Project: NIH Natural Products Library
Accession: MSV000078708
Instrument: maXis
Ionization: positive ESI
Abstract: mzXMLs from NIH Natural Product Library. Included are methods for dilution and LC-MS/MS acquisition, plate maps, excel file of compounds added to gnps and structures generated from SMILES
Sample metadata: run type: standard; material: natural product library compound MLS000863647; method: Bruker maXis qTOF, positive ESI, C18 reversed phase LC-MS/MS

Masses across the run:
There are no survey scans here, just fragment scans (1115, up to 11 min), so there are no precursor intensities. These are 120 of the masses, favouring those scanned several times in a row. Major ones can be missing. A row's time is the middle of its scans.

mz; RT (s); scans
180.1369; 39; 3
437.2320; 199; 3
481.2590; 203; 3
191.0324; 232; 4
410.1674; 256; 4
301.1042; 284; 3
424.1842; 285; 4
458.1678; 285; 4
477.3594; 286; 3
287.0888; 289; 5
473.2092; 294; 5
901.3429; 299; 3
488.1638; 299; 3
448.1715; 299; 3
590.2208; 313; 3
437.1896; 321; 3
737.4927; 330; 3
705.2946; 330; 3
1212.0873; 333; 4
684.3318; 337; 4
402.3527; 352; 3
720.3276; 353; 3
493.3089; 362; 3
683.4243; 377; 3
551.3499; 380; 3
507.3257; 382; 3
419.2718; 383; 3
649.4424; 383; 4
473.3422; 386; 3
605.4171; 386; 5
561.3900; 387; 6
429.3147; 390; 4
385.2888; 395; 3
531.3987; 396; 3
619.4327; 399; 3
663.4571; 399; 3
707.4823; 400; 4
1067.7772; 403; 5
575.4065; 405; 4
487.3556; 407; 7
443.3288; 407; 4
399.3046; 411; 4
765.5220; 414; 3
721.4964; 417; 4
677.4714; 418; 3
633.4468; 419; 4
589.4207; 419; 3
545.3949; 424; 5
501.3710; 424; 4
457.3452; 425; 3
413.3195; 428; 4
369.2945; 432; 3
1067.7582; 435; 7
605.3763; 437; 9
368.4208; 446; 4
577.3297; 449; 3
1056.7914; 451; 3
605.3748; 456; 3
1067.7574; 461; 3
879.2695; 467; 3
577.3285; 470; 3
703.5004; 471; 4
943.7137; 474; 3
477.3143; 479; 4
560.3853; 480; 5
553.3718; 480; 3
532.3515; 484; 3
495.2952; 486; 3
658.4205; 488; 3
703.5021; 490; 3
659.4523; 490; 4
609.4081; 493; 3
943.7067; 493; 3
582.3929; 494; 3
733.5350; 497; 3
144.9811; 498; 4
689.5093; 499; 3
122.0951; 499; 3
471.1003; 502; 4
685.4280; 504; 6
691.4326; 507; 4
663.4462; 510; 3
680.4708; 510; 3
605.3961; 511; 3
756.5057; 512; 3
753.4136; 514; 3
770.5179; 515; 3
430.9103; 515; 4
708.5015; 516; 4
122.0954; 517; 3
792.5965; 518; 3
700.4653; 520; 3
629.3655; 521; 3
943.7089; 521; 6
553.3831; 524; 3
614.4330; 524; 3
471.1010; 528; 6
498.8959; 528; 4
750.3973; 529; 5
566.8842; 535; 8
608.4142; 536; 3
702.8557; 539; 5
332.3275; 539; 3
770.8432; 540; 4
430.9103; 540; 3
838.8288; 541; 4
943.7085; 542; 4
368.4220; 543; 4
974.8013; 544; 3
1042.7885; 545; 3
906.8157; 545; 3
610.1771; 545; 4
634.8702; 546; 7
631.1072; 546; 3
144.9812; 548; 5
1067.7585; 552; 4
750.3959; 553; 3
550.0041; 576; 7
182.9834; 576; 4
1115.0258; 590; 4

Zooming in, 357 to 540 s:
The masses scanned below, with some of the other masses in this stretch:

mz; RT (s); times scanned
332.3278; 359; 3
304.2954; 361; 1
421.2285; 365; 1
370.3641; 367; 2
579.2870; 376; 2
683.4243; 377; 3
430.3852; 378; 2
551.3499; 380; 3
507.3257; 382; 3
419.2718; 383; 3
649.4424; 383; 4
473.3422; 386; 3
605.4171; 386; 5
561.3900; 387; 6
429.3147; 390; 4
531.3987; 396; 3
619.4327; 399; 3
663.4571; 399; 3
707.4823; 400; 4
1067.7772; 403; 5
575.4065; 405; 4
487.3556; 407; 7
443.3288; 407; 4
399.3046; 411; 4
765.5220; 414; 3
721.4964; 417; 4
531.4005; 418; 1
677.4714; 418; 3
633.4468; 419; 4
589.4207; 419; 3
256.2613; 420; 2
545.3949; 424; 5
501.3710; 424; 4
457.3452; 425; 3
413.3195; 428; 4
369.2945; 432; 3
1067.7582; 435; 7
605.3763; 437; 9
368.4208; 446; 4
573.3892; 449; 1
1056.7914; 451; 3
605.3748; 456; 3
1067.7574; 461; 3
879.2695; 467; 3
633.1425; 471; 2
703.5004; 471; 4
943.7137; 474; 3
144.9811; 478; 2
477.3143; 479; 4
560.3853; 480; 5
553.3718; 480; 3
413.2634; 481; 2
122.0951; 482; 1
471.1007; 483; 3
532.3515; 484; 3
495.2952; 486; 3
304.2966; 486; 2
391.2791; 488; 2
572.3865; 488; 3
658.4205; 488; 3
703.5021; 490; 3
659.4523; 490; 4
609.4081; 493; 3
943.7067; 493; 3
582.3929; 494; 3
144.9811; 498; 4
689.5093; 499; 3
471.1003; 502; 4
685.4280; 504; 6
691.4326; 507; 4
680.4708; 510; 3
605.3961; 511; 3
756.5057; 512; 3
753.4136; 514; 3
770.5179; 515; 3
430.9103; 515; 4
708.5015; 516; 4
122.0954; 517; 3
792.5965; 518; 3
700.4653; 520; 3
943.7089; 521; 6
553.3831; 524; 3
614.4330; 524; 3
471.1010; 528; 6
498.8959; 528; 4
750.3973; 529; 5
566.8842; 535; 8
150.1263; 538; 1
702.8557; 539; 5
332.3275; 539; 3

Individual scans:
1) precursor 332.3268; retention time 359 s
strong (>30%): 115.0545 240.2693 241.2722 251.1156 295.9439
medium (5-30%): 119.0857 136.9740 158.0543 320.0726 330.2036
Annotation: Composition C23H42N+; not identified further. A better scan would help confirm this. Much of the strong signal is not assigned to this ion.

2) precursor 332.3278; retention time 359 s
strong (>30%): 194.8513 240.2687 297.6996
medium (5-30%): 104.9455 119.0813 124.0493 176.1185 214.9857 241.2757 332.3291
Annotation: [M]+ of C23H42N; a weak lead is Benzyl-dimethyl-tetradecylammonium, CCCCCCCCCCCCCC[N+](C)(C)Cc1ccccc1 or something close to it. Much of the strong signal is not assigned to this ion.

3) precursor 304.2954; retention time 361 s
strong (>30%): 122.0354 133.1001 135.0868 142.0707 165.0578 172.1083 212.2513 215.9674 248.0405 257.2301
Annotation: Tentative composition C21H38N+. A better scan would help confirm this. Much of the strong signal is not assigned to this ion.

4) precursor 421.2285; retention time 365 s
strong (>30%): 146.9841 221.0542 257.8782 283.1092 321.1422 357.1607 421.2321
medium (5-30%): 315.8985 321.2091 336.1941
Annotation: [M+Na]+ of C18H39O7P, probably Tri(butoxyethyl)phosphate, CCCCOCCOP(=O)(OCCOCCCC)OCCOCCCC.

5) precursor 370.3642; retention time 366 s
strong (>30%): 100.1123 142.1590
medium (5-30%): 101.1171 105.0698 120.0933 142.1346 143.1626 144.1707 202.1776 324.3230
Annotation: Mass differences fit C2H6O to 324.3230. Tentative composition C23H48NO2+. A better scan would help confirm this.

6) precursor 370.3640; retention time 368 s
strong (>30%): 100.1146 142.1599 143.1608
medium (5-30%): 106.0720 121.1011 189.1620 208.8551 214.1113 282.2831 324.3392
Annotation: Tentative composition C23H48NO2+. A better scan would help confirm this. Much of the strong signal is not assigned to this ion.

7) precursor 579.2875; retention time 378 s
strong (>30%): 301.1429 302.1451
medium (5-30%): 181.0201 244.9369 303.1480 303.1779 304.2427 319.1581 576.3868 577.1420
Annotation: Tentative composition C32H44NaO8+. A better scan would help confirm this.

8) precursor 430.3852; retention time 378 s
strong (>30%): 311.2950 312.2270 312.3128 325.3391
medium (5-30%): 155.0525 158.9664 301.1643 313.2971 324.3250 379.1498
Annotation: Tentative composition C25H52NO4+. A better scan would help confirm this. Much of the strong signal is not assigned to this ion.

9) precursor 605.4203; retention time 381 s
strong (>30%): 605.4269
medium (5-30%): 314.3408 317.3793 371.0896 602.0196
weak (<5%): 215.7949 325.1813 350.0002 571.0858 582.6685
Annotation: Tentative composition C30H62NaO10+. Another ion of the same compound would help confirm this.

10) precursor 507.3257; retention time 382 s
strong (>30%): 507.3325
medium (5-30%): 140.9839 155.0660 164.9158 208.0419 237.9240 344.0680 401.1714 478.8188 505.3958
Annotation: Tentative composition C29H47O7+. A better scan would help confirm this.

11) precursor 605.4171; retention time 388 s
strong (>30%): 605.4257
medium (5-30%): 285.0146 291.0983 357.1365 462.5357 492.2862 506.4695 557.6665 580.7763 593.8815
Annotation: Tentative composition C30H62NaO10+. Another ion of the same compound would help confirm this.

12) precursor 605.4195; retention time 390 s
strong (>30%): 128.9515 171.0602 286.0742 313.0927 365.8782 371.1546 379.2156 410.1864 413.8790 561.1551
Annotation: Tentative composition C30H62NaO10+. Another ion of the same compound would help confirm this. Much of the strong signal is not assigned to this ion.

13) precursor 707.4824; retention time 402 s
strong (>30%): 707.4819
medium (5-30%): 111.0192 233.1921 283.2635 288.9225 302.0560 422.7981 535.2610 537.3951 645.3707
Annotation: Tentative formulas, best first: C37H72O10P+, score 0.14. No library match.

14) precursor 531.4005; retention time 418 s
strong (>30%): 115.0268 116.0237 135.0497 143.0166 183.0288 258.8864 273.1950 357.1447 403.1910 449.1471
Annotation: Tentative composition C33H55O5+. A better scan would help confirm this. Much of the strong signal is not assigned to this ion.

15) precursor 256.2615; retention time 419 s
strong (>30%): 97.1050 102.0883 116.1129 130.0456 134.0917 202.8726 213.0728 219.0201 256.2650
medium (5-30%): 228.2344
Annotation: Tentative composition C16H34NO+. A better scan would help confirm this. Much of the strong signal is not assigned to this ion.

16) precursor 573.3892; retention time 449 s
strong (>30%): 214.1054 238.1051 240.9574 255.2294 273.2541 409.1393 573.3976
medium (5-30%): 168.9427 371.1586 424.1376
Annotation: Formula: undetermined. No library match.

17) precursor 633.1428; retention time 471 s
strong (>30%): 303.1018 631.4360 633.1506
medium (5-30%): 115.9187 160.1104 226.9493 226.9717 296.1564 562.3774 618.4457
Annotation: Tentative composition C27H30NaO16+. A better scan would help confirm this. Much of the strong signal is not assigned to this ion.

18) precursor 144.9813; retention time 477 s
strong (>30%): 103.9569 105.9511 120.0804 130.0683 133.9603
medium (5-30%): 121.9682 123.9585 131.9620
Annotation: Reads as inorganic or metal-containing ion.

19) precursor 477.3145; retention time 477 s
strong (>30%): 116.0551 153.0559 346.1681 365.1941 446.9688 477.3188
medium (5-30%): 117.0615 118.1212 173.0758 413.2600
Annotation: Tentative composition C26H46NaO6+. A better scan would help confirm this. Much of the strong signal is not assigned to this ion.

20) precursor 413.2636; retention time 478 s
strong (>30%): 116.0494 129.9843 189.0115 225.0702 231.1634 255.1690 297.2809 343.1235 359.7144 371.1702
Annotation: Tentative composition C24H38NaO4+. A better scan would help confirm this. Much of the strong signal is not assigned to this ion.

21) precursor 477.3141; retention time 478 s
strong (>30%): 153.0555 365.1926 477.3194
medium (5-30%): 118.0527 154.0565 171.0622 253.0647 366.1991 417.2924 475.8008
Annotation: Mass differences fit C2H4O2 to 417.2924. Ion C26H46NaO6+, likely [M+Na]+ of C26H46O6; structure open. A better scan would help confirm this.

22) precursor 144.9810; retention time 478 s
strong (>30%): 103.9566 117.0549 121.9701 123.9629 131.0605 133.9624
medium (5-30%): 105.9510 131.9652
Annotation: Reads as inorganic or metal-containing ion.

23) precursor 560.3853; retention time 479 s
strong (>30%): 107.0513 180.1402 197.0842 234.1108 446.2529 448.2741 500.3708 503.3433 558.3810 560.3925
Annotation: Mass differences fit C2H4O2 to 500.3708. Tentative composition C31H55NNaO6+. A better scan would help confirm this.

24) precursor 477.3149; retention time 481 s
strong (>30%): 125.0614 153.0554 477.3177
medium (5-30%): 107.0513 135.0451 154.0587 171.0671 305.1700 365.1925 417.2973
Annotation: Mass differences fit C2H4O2 to 417.2973. Ion C26H46NaO6+, likely [M+Na]+ of C26H46O6; structure open.
Chance of each structure for C26H46O6 [M+Na]+:
- CCCCC(CC)COC(=O)C1CCC(OC(C)=O)CC1C(=O)OCC(CC)CCCC (in silico) (0.06)
- CCCCC(CC)COC(=O)C1CC(OC(C)=O)CC(C(=O)OCC(CC)CCCC)C1 (in silico) (0.04)
- none of these (0.90)

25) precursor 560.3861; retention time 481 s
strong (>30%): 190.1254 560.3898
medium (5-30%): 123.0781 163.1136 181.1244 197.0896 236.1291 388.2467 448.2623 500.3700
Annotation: Mass differences fit C2H4O2 to 500.3700. Tentative composition C31H55NNaO6+. A better scan would help confirm this.

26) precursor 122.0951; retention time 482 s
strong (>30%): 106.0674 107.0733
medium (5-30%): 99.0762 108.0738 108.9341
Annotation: Tentative composition C8H12N+. Much of the strong signal is not assigned to this ion.

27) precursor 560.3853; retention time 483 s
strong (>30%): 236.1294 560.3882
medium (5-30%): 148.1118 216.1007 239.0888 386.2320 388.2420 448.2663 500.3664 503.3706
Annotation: Mass differences fit C2H4O2 to 500.3664. Tentative composition C31H55NNaO6+. A better scan would help confirm this.

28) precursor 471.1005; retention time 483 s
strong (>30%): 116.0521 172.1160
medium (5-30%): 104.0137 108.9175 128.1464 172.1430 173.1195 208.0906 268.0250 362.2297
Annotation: Mass differences fit C8H13NO5 to 268.0250. Formula: undetermined. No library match.

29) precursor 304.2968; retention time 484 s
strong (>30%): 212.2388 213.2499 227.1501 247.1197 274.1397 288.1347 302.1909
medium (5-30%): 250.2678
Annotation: Tentative composition C21H38N+. A better scan would help confirm this. Much of the strong signal is not assigned to this ion.

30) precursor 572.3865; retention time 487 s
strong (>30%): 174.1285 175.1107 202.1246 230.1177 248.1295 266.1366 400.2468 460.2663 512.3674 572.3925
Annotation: Mass differences fit C2H4O2 to 512.3674. Formula: undetermined. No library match.

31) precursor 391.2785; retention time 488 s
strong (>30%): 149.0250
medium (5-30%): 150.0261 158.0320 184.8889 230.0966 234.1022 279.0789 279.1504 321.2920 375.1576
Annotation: Composition C24H39O4+; not identified further. A better scan would help confirm this. Much of the strong signal is not assigned to this ion.

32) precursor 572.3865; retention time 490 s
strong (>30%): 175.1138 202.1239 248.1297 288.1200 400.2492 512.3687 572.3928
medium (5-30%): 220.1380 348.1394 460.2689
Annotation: Mass differences fit C2H4O2 to 512.3687. Formula: undetermined. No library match.

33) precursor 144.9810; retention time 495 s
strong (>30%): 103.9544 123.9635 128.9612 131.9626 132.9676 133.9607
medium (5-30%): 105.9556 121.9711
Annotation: Reads as inorganic or metal-containing ion.

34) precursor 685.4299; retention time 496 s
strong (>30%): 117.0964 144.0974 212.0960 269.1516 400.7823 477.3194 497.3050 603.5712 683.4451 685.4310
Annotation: Tentative composition C42H63NaO4P+. Another ion of the same compound would help confirm this.

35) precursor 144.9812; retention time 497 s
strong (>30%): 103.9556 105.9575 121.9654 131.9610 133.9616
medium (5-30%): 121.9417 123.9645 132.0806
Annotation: Reads as inorganic or metal-containing ion.

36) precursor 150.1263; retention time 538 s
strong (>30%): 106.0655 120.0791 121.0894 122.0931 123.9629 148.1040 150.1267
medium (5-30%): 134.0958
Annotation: Tentative composition C10H16N+. Much of the strong signal is not assigned to this ion.

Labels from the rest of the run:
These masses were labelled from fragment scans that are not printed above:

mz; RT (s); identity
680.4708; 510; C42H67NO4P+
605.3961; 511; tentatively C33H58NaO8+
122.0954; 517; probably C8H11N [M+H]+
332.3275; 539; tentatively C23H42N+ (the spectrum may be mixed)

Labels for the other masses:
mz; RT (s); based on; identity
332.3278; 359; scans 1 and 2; tentatively Benzyl-dimethyl-tetradecylammonium or an isomer, C23H42N [M]+ (the spectrum may be mixed), usually a lab contaminant
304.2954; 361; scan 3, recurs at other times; tentatively C21H38N+ (the spectrum may be mixed) (perhaps background, or a peak's tail)
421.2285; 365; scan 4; likely Tri(butoxyethyl)phosphate, C18H39O7P [M+Na]+, usually a lab contaminant
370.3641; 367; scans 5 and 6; tentatively C23H48NO2+
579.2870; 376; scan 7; tentatively C32H44NaO8+
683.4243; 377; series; likely a PEG-type polymer or detergent, one of a series 44.026 Da apart in neutral mass
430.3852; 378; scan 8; tentatively C25H52NO4+ (the spectrum may be mixed)
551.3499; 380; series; likely a PEG-type polymer or detergent, one of a series 44.026 Da apart in neutral mass
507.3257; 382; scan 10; tentatively C29H47O7+, in a PEG-type series, so probably a contaminant
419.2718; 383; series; likely a PEG-type polymer or detergent, one of a series 44.026 Da apart in neutral mass
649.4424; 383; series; likely a PEG-type polymer or detergent, one of a series 44.026 Da apart in neutral mass
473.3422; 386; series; likely a PEG-type polymer or detergent, one of a series 44.026 Da apart in neutral mass
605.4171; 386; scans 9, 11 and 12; tentatively C30H62NaO10+, in a PEG-type series, so probably a contaminant
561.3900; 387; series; likely a PEG-type polymer or detergent, one of a series 44.026 Da apart in neutral mass
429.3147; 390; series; likely a PEG-type polymer or detergent, one of a series 44.026 Da apart in neutral mass
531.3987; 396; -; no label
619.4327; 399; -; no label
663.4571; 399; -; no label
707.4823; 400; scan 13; no label
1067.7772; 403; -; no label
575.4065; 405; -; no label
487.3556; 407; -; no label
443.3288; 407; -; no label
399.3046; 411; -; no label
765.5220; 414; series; likely a PEG-type polymer or detergent, one of a series 44.026 Da apart in neutral mass
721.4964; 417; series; likely a PEG-type polymer or detergent, one of a series 44.026 Da apart in neutral mass
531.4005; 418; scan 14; tentatively C33H55O5+ (the spectrum may be mixed)
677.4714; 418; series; likely a PEG-type polymer or detergent, one of a series 44.026 Da apart in neutral mass
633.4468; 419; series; likely a PEG-type polymer or detergent, one of a series 44.026 Da apart in neutral mass
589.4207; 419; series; likely a PEG-type polymer or detergent, one of a series 44.026 Da apart in neutral mass
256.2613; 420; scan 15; tentatively C16H34NO+ (the spectrum may be mixed)
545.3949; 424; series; likely a PEG-type polymer or detergent, one of a series 44.026 Da apart in neutral mass
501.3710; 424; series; likely a PEG-type polymer or detergent, one of a series 44.026 Da apart in neutral mass
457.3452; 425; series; likely a PEG-type polymer or detergent, one of a series 44.026 Da apart in neutral mass
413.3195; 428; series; likely a PEG-type polymer or detergent, one of a series 44.026 Da apart in neutral mass
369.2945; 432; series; likely a PEG-type polymer or detergent, one of a series 44.026 Da apart in neutral mass
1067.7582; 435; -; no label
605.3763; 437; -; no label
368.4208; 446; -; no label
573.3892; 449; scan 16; no label
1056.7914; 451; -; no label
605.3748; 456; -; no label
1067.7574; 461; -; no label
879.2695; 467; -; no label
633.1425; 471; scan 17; tentatively C27H30NaO16+ (the spectrum may be mixed)
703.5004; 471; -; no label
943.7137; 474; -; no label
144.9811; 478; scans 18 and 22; probably an inorganic or metal-containing ion
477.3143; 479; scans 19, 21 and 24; probably C26H46O6 [M+Na]+
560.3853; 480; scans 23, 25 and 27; tentatively C31H55NNaO6+
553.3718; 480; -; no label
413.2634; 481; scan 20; tentatively C24H38NaO4+ (the spectrum may be mixed)
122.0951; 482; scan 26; tentatively C8H12N+ (the spectrum may be mixed)
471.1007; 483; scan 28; no label
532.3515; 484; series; likely a PEG-type polymer or detergent, one of a series 44.026 Da apart in neutral mass
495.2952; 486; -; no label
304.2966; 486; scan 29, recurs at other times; tentatively C21H38N+ (the spectrum may be mixed) (perhaps background, or a peak's tail)
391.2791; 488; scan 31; probably C24H39O4+ (the spectrum may be mixed)
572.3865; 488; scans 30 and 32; no label
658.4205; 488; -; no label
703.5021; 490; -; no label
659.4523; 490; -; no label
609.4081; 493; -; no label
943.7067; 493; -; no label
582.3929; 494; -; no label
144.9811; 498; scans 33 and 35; probably an inorganic or metal-containing ion
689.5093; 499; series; likely a PEG-type polymer or detergent, one of a series 44.026 Da apart in neutral mass
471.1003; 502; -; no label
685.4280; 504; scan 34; tentatively C42H63NaO4P+
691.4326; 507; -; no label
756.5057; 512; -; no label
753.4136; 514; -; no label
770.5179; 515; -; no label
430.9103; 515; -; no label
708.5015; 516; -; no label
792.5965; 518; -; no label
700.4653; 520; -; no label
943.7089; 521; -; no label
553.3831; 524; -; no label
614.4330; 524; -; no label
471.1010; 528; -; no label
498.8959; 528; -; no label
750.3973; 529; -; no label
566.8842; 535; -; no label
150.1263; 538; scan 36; tentatively C10H16N+ (the spectrum may be mixed)
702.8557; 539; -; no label